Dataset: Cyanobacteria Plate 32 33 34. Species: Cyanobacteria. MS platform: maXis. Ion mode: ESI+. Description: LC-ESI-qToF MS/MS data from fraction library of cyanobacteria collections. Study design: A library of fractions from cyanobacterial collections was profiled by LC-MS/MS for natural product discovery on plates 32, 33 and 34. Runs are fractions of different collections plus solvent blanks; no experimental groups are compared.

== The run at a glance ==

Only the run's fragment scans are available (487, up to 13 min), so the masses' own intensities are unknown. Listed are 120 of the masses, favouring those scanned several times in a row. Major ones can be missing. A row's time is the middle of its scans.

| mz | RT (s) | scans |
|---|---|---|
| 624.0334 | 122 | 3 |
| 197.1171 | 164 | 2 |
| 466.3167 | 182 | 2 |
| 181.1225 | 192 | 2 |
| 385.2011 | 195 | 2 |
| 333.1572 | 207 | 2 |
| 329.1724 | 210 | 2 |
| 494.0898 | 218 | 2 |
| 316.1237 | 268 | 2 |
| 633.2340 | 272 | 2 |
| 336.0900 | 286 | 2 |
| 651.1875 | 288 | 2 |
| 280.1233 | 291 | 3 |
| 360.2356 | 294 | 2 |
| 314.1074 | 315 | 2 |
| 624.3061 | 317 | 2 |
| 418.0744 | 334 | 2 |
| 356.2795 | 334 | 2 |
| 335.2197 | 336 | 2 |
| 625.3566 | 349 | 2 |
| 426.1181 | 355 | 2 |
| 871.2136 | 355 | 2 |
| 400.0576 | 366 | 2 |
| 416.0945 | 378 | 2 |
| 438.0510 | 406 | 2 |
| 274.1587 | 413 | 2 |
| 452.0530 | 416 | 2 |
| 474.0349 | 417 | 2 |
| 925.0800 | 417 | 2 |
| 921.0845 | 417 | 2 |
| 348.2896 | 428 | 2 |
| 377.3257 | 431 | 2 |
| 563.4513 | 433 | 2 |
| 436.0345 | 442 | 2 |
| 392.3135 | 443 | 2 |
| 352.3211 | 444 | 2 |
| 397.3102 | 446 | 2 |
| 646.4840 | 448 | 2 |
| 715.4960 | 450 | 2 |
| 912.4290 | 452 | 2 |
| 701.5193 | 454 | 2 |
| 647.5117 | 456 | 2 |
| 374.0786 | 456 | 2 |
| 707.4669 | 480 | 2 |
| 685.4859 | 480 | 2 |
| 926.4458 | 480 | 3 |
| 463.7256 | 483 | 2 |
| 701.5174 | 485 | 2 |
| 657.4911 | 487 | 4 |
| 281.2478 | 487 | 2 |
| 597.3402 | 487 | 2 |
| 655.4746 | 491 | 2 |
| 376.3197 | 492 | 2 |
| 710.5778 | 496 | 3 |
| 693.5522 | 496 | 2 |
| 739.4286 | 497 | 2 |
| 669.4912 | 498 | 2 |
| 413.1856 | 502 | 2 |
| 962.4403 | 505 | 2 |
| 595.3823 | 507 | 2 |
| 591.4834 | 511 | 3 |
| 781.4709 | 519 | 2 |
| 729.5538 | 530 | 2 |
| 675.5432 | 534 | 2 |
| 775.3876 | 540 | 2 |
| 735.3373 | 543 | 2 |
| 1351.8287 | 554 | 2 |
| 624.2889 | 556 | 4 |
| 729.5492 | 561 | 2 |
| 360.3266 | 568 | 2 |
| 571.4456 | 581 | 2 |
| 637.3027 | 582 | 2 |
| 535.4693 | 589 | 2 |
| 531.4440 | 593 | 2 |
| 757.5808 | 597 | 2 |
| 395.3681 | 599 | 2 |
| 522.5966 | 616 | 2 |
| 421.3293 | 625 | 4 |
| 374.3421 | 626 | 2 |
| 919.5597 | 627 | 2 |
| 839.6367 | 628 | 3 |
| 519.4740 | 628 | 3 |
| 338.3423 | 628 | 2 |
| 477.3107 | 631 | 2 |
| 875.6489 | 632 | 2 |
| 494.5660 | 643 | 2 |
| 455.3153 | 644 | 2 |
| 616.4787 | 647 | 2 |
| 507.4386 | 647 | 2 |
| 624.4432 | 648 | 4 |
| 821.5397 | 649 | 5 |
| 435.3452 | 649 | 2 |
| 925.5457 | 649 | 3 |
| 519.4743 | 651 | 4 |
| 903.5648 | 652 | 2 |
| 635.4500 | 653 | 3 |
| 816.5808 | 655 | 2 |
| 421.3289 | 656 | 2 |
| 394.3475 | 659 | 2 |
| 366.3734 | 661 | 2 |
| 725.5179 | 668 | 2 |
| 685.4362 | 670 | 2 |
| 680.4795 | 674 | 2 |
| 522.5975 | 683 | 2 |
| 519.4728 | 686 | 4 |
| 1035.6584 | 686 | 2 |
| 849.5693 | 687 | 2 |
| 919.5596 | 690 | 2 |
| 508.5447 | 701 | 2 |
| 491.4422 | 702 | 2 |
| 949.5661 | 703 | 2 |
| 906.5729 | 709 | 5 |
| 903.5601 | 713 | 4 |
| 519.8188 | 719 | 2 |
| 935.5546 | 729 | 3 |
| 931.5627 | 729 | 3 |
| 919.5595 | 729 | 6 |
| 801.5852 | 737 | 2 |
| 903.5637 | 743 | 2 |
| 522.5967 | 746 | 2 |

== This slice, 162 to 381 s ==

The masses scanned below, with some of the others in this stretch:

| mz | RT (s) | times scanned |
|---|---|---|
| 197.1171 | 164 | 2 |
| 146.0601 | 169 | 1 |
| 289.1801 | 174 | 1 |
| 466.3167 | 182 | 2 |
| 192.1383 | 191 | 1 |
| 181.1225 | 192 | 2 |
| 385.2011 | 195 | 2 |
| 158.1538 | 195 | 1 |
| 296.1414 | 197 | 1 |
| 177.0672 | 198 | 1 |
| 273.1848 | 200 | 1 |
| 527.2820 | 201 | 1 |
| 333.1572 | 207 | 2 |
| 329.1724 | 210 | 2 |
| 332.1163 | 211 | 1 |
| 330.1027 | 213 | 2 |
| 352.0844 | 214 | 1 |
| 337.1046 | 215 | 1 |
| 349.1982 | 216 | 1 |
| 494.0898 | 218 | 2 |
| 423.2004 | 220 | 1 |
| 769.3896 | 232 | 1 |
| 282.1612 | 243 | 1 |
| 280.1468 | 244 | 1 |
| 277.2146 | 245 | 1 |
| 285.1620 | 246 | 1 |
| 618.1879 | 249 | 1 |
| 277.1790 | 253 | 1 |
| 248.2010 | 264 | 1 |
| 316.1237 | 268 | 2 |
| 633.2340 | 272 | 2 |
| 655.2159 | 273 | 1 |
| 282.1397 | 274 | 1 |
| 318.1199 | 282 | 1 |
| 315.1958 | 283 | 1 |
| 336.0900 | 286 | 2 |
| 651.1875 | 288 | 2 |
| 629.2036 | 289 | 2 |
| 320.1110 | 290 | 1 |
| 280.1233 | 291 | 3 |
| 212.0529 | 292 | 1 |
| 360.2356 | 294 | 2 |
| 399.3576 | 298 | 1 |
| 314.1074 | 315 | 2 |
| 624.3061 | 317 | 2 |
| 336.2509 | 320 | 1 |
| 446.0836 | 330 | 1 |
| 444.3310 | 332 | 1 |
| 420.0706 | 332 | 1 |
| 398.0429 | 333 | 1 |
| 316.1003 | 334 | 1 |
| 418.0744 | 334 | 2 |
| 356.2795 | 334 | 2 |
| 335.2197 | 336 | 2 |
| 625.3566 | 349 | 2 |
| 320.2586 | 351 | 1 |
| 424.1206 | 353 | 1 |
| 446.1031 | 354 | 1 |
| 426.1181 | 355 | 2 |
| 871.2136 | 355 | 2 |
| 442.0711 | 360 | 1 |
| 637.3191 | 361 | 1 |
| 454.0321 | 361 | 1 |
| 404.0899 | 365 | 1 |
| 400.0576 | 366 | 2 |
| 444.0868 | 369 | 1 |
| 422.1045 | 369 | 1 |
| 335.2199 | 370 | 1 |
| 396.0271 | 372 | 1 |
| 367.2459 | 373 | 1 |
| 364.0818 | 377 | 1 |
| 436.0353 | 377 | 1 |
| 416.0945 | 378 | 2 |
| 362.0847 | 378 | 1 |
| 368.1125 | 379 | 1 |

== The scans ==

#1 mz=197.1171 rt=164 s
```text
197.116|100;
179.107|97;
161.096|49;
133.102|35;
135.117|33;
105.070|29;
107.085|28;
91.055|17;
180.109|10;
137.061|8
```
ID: [M+H]+, C11H16O3, CC1(C)CC(O)CC2(C)OC(=O)C=C12, Loliolide [level 2]. Class: Benzofurans.
Peaks: m/z 197.116 C11H17O3+ (precursor); m/z 179.107 C11H15O2+; m/z 161.096 C11H13O+; m/z 135.117 C10H15+; m/z 133.102 C10H13+; m/z 107.085 C8H11+; m/z 105.070 C8H9+

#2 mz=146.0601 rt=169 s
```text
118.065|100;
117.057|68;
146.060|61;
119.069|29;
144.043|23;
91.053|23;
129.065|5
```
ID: Ion formula C9H8NO+; adduct and structure open. Estimated probability 1.00.
Peaks: m/z 146.060 C9H8NO+ (precursor); m/z 118.065 C8H8N+; m/z 117.057 C8H7N+•; m/z 91.053 C7H7+

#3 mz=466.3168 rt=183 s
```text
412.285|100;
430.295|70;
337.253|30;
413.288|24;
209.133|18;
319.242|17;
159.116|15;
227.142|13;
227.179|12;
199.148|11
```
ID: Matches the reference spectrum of glycocholic acid. Formula C26H43NO6, ion [M+H]+, structure CC(CCC(=O)NCC(=O)O)C1CCC2C3C(O)CC4CC(O)CCC4(C)C3CC(O)C12C. Belongs to Steroids and steroid derivatives.
Peaks: m/z 430.295 C26H40NO4+; m/z 412.285 C26H38NO3+; m/z 337.253 C24H33O+; m/z 319.242 C24H31+; m/z 227.179 C17H23+; m/z 227.142 C16H19O+; m/z 209.133 C16H17+; m/z 199.148 C15H19+; m/z 159.116 C12H15+

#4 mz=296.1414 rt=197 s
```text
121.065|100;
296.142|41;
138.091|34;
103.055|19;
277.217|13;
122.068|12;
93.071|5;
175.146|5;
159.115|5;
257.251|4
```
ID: Ranked ion formulas (unconfirmed): C17H18N3O2+ 0.13. Low-mass fragments fit 103.055 C8H7+, 93.071 C7H9+.

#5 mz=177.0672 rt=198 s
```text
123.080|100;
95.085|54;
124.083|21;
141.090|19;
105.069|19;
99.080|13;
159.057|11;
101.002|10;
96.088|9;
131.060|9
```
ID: Likely formula C8H13ClO2 ([M+H]+, ion C8H14ClO2+). Estimated probability 0.75.
Peaks: m/z 159.057 C8H12ClO+; m/z 141.090 C8H13O2+; m/z 123.080 C8H11O+; m/z 105.069 C8H9+; m/z 99.080 C6H11O+; m/z 95.085 C7H11+

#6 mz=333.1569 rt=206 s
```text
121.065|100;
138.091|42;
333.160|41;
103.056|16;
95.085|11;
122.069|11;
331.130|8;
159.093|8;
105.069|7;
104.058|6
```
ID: Low-mass fragments fit 105.069 C8H9+, 95.085 C7H11+.

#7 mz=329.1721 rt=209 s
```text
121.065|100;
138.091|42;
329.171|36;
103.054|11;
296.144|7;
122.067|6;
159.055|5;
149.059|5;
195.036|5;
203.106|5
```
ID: Ion formula C18H26NaO4+; adduct and structure open. Another ion of the same compound would help confirm this. Estimated probability 0.97.
Peaks: m/z 203.106 C13H15O2+; m/z 149.059 C9H9O2+; m/z 121.065 C8H9O+; m/z 103.054 C8H7+

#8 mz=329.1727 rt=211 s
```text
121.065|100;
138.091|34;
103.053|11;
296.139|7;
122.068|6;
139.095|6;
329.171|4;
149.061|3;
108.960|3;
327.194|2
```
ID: Ion formula C18H26NaO4+; adduct and structure open. Another ion of the same compound would help confirm this. Estimated probability 0.96.
Peaks: m/z 329.171 C18H26NaO4+ (precursor); m/z 121.065 C8H9O+

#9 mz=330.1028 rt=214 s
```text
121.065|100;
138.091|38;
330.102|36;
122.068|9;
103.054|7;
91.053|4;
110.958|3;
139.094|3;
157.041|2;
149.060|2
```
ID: Likely formula C16H21Cl2NO2 ([M+H]+, ion C16H22Cl2NO2+). Estimated probability 0.76. Likely class: Phenols.
Peaks: m/z 330.102 C16H22Cl2NO2+ (precursor); m/z 138.091 C8H12NO+; m/z 121.065 C8H9O+; m/z 103.054 C8H7+; m/z 91.053 C7H7+
Possible structures for C16H21Cl2NO2 [M+H]+ (probability): O=C(CCCCCC=C(Cl)Cl)NCCc1ccc(O)cc1 (in silico): 0.17; something else: 0.83

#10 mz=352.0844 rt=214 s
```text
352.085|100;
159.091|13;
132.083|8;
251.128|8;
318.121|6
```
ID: Elutes with scan 9, and together they fit one molecule, C16H21Cl2NO2, as [M+H]+ there and [M+Na]+ here. So this ion is probably C16H21Cl2NNaO2+.

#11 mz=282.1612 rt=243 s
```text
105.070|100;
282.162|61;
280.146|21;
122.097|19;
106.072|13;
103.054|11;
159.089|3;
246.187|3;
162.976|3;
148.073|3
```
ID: Ranked ion formulas (unconfirmed): C17H20N3O+ 0.65; C16H25ClNO+ 0.11. Top candidate: [M+H]+ of C17H19N3O. If C17H20N3O+: assigned ions: 122.097 C8H12N+, 105.070 C8H9+, 103.054 C8H7+.

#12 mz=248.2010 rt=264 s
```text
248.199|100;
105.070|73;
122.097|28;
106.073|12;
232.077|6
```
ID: Tentatively N-(2-phenylethyl)octanamide, CCCCCCCC(=O)NCCc1ccccc1 (C16H25NO, [M+H]+). Estimated probability 0.56. Likely class: Fatty Acyls.
Peaks: m/z 248.199 C16H26NO+ (precursor); m/z 122.097 C8H12N+; m/z 105.070 C8H9+
Possible structures for C16H25NO [M+H]+ (probability): N-(2-phenylethyl)octanamide, CCCCCCCC(=O)NCCc1ccccc1: 0.56; something else: 0.44

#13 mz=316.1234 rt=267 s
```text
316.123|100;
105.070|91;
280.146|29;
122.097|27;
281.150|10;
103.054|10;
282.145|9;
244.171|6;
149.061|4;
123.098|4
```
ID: Likely formula C16H23Cl2NO ([M+H]+, ion C16H24Cl2NO+). Estimated probability 0.95.
Peaks: m/z 316.123 C16H24Cl2NO+ (precursor); m/z 280.146 C16H23ClNO+; m/z 122.097 C8H12N+; m/z 105.070 C8H9+; m/z 103.054 C8H7+
Possible structures for C16H23Cl2NO [M+H]+ (probability): O=C(CCCCCCC(Cl)Cl)NCCc1ccccc1 (in silico): 0.14; something else: 0.86

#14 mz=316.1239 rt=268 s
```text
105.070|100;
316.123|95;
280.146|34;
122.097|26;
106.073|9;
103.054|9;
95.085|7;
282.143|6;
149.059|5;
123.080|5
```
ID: Likely formula C16H23Cl2NO ([M+H]+, ion C16H24Cl2NO+). Estimated probability 0.95.
Peaks: m/z 316.123 C16H24Cl2NO+ (precursor); m/z 280.146 C16H23ClNO+; m/z 123.080 C8H11O+; m/z 122.097 C8H12N+; m/z 105.070 C8H9+; m/z 103.054 C8H7+; m/z 95.085 C7H11+
Possible structures for C16H23Cl2NO [M+H]+ (probability): O=C(CCCCCCC(Cl)Cl)NCCc1ccccc1 (in silico): 0.14; something else: 0.86

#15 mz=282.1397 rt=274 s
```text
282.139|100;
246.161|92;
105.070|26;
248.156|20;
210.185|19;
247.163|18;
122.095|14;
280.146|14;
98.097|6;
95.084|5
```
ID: No confident match or formula.

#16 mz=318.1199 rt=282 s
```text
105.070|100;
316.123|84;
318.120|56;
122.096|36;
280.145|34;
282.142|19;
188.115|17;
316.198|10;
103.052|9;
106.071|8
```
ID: Mass differences fit HCl to 282.142. Low-mass fragments fit 122.096 C8H12N+, 105.070 C8H9+.

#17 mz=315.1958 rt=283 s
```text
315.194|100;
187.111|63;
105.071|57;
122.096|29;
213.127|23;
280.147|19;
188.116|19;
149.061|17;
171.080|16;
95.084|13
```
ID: Likely formula C20H26O3 ([M+H]+, ion C20H27O3+). Estimated probability 0.82.
Peaks: m/z 315.194 C20H27O3+ (precursor); m/z 213.127 C15H17O+; m/z 187.111 C13H15O+; m/z 171.080 C12H11O+; m/z 105.071 C8H9+; m/z 95.084 C7H11+

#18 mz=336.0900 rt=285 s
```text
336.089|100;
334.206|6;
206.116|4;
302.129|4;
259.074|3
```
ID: Ion formula C16H21Cl2NNaO+; adduct and structure open. Another ion of the same compound would help confirm this.

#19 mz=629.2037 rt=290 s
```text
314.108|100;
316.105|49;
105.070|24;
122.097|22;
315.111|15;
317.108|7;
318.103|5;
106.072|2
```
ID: Low-mass fragments fit 122.097 C8H12N+, 105.070 C8H9+.

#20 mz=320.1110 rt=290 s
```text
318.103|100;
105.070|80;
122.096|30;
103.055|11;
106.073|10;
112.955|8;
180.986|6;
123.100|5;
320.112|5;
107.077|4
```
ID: Low-mass fragments fit 122.096 C8H12N+, 105.070 C8H9+, 103.055 C8H7+.

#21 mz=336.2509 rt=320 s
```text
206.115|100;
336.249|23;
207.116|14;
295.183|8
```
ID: Likely formula C18H35NO3 ([M+Na]+, ion C18H35NNaO3+). Estimated probability 0.71.
Peaks: m/z 336.249 C18H35NNaO3+ (precursor); m/z 206.115 C10H17NNaO2+
Possible structures for C18H35NO3 [M+Na]+ (probability): N-palmitoylglycine, CCCCCCCCCCCCCCCC(=O)NCC(=O)O: 0.34; 9-(nonanoylamino)nonanoic Acid, CCCCCCCCC(=O)NCCCCCCCCC(=O)O: 0.03; something else: 0.63

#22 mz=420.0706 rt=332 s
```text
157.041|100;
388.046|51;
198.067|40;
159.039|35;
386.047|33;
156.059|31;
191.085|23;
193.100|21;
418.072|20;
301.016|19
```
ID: Best ion formula, uncertain: C19H23Cl3NO3+. What was isolated is the M+2 isotope of that ion. Estimated probability 0.63.

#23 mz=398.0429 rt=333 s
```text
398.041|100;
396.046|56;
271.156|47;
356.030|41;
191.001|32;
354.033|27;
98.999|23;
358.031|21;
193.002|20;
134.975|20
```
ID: Mass differences fit C2H2O to 356.030.

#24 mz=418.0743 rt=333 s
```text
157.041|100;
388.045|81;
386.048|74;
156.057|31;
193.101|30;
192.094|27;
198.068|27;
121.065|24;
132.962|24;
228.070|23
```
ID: Likely formula C19H22Cl3NO3 ([M+H]+, ion C19H23Cl3NO3+). Estimated probability 0.94. Likely class: Carboxylic acids and derivatives.
Peaks: m/z 386.048 C18H19Cl3NO2+; m/z 228.070 C15H13Cl+•; m/z 198.068 C10H13ClNO+; m/z 193.101 C15H13+; m/z 192.094 C15H12+•; m/z 157.041 C8H10ClO+; m/z 156.057 C8H11ClN+; m/z 132.962 C5H3Cl2+; m/z 121.065 C8H9O+
Possible structures for C19H22Cl3NO3 [M+H]+ (probability): Taveuniamide E, COC(=O)C(CCC#CC=C(Cl)Cl)C(CCCC#CC=CCl)NC(C)=O: 0.44; COC(=O)C(CCC#CC=CCl)C(CCCC#CC=C(Cl)Cl)NC(C)=O (in silico): 0.03; something else: 0.53

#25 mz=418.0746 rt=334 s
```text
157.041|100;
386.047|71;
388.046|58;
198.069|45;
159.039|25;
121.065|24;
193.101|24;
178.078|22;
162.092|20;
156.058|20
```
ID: Likely formula C19H22Cl3NO3 ([M+H]+, ion C19H23Cl3NO3+). Estimated probability 0.94. Likely class: Carboxylic acids and derivatives.
Peaks: m/z 386.047 C18H19Cl3NO2+; m/z 198.069 C10H13ClNO+; m/z 193.101 C15H13+; m/z 178.078 C14H10+•; m/z 162.092 C10H12NO+; m/z 157.041 C8H10ClO+; m/z 156.058 C8H11ClN+; m/z 121.065 C8H9O+
Possible structures for C19H22Cl3NO3 [M+H]+ (probability): Taveuniamide E, COC(=O)C(CCC#CC=C(Cl)Cl)C(CCCC#CC=CCl)NC(C)=O: 0.44; COC(=O)C(CCC#CC=CCl)C(CCCC#CC=C(Cl)Cl)NC(C)=O (in silico): 0.03; something else: 0.53

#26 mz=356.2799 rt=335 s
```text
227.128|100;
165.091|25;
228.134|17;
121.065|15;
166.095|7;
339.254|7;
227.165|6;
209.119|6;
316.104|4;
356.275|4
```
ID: Ion formula C20H38NO4+; adduct and structure open. Estimated probability 1.00.
Peaks: m/z 339.254 C20H35O4+; m/z 227.165 C13H23O3+; m/z 227.128 C12H19O4+; m/z 165.091 C10H13O2+; m/z 121.065 C8H9O+

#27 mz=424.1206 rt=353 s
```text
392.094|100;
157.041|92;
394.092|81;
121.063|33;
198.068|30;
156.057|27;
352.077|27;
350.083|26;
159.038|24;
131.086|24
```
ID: Mass differences fit CH4O to 392.094. Low-mass fragments fit 131.086 C10H11+.

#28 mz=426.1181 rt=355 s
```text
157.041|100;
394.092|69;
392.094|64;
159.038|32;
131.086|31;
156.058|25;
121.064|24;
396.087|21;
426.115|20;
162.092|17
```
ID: Mass differences fit CH4O to 394.092. Low-mass fragments fit 131.086 C10H11+.

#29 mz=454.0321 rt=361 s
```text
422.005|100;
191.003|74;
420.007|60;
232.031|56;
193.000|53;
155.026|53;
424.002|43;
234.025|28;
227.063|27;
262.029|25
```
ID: Mass differences fit CH4O to 422.005.

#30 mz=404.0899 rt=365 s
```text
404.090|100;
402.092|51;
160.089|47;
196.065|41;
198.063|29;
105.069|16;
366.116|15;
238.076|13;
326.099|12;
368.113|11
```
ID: Mass differences fit HCl to 368.113. Low-mass fragments fit 105.069 C8H9+.

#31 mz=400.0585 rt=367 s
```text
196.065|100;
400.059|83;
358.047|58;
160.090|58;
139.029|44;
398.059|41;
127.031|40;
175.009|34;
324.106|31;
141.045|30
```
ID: Level 4: C16H13F3N3O4S+.
Peaks: m/z 400.059 C16H13F3N3O4S+ (precursor); m/z 358.047 C14H11F3N3O3S+

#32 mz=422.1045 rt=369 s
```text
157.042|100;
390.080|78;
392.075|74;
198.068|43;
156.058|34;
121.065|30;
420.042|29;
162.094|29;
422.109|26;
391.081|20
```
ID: Unknown.

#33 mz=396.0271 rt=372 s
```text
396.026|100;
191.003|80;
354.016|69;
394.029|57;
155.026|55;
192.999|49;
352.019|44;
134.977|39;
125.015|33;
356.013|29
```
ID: Mass differences fit C2H2O to 354.016.

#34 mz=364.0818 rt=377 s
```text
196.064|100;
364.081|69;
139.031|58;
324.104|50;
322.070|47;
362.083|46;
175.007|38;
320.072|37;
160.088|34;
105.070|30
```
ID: Best ion formula, uncertain: C17H23Cl3NO+. What was isolated is the M+2 isotope of that ion. Estimated probability 0.63.

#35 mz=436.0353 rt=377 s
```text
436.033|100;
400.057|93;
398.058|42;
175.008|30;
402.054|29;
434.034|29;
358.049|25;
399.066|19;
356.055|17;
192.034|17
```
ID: Mass differences fit HCl to 400.057.

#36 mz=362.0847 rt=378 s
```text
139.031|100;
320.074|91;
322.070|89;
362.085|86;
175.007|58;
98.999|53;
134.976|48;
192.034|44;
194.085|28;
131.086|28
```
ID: Likely formula C17H22Cl3NO ([M+H]+, ion C17H23Cl3NO+). Estimated probability 0.78.
Peaks: m/z 362.085 C17H23Cl3NO+ (precursor); m/z 320.074 C15H21Cl3N+; m/z 194.085 C12H15Cl+•; m/z 192.034 C8H12Cl2N+; m/z 175.007 C8H9Cl2+; m/z 139.031 C8H8Cl+; m/z 134.976 C5H5Cl2+; m/z 131.086 C10H11+; m/z 98.999 C5H4Cl+
Possible structures for C17H22Cl3NO [M+H]+ (probability): Taveuniamide K, CC(=O)NC(CCCC#CC=CCl)CCCC=CC=C(Cl)Cl: 0.39; CC(=O)NC(CCCC#CC=C(Cl)Cl)CCCC#CCCCl (in silico): 0.03; CC(=O)NC(CCCC#CC=CCl)CCCC#CCC(Cl)Cl (in silico): 0.03; something else: 0.55

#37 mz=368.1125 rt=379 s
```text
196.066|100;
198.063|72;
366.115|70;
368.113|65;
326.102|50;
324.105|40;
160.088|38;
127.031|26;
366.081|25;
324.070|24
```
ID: Mass differences fit C2H2O to 326.102.

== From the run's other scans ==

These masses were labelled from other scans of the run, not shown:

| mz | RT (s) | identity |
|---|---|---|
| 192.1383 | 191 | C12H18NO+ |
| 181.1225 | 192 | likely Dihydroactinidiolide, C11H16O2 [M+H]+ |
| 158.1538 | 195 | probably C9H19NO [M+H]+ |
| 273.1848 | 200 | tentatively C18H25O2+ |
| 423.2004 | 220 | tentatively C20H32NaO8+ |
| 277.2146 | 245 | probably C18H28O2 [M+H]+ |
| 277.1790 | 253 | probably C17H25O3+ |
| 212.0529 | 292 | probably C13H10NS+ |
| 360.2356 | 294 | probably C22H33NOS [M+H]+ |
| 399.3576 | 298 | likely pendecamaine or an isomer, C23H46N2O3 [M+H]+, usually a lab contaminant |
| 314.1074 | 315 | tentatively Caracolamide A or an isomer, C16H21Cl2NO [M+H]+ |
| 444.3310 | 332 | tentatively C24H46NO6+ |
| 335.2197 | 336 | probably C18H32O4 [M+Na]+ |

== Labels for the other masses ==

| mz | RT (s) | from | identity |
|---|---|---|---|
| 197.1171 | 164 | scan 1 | putatively Loliolide, C11H16O3 [M+H]+ |
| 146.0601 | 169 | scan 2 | C9H8NO+ |
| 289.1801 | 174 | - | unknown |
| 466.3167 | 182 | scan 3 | putatively glycocholic acid, C26H43NO6 [M+H]+ |
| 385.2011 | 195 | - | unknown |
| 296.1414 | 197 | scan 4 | unknown |
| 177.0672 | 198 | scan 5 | probably C8H13ClO2 [M+H]+ |
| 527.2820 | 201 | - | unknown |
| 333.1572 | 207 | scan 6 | unknown |
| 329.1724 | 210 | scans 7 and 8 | probably C18H26NaO4+ |
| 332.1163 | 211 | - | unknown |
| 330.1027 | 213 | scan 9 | probably C16H21Cl2NO2 [M+H]+ |
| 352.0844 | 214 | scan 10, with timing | probably [M+Na]+ of the molecule that gives 330.1027 (C16H21Cl2NO2) |
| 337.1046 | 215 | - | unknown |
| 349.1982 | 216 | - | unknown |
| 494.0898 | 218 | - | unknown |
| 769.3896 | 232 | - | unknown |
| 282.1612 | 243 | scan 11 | unknown |
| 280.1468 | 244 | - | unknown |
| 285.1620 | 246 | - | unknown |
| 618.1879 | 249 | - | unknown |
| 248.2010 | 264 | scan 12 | tentatively N-(2-phenylethyl)octanamide, C16H25NO [M+H]+ |
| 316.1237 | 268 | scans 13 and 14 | probably C16H23Cl2NO [M+H]+ |
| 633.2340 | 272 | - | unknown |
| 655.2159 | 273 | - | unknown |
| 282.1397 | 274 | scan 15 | unknown |
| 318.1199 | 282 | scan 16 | unknown |
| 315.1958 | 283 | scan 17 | probably C20H26O3 [M+H]+ |
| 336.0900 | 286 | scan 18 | probably C16H21Cl2NNaO+ |
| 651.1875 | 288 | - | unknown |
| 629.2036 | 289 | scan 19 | unknown |
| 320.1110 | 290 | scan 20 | unknown |
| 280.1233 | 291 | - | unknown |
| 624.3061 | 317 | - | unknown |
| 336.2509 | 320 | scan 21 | probably C18H35NO3 [M+Na]+ |
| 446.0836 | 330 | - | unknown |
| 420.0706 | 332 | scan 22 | perhaps an isotope peak of C19H23Cl3NO3+ |
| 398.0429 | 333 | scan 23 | unknown |
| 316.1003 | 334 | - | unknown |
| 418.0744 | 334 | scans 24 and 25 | probably C19H22Cl3NO3 [M+H]+ |
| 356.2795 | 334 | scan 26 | C20H38NO4+ |
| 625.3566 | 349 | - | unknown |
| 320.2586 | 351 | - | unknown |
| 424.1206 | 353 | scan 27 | unknown |
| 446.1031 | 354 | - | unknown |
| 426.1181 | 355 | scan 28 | unknown |
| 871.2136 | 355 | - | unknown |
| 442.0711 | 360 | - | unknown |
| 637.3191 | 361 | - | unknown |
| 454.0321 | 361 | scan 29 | unknown |
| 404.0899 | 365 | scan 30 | unknown |
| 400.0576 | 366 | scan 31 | C16H13F3N3O4S+ |
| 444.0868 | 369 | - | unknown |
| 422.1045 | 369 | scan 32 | unknown |
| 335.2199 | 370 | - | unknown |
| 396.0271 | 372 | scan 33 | unknown |
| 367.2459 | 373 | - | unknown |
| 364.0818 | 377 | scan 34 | perhaps an isotope peak of C17H23Cl3NO+ |
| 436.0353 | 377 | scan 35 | unknown |
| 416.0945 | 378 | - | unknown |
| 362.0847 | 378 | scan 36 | probably C17H22Cl3NO [M+H]+ |
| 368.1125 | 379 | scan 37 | unknown |

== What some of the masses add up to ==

- At 213 s, 2 masses probably come from one molecule, C16H21Cl2NO2: 330.1027 [M+H]+ and 352.0844 [M+Na]+.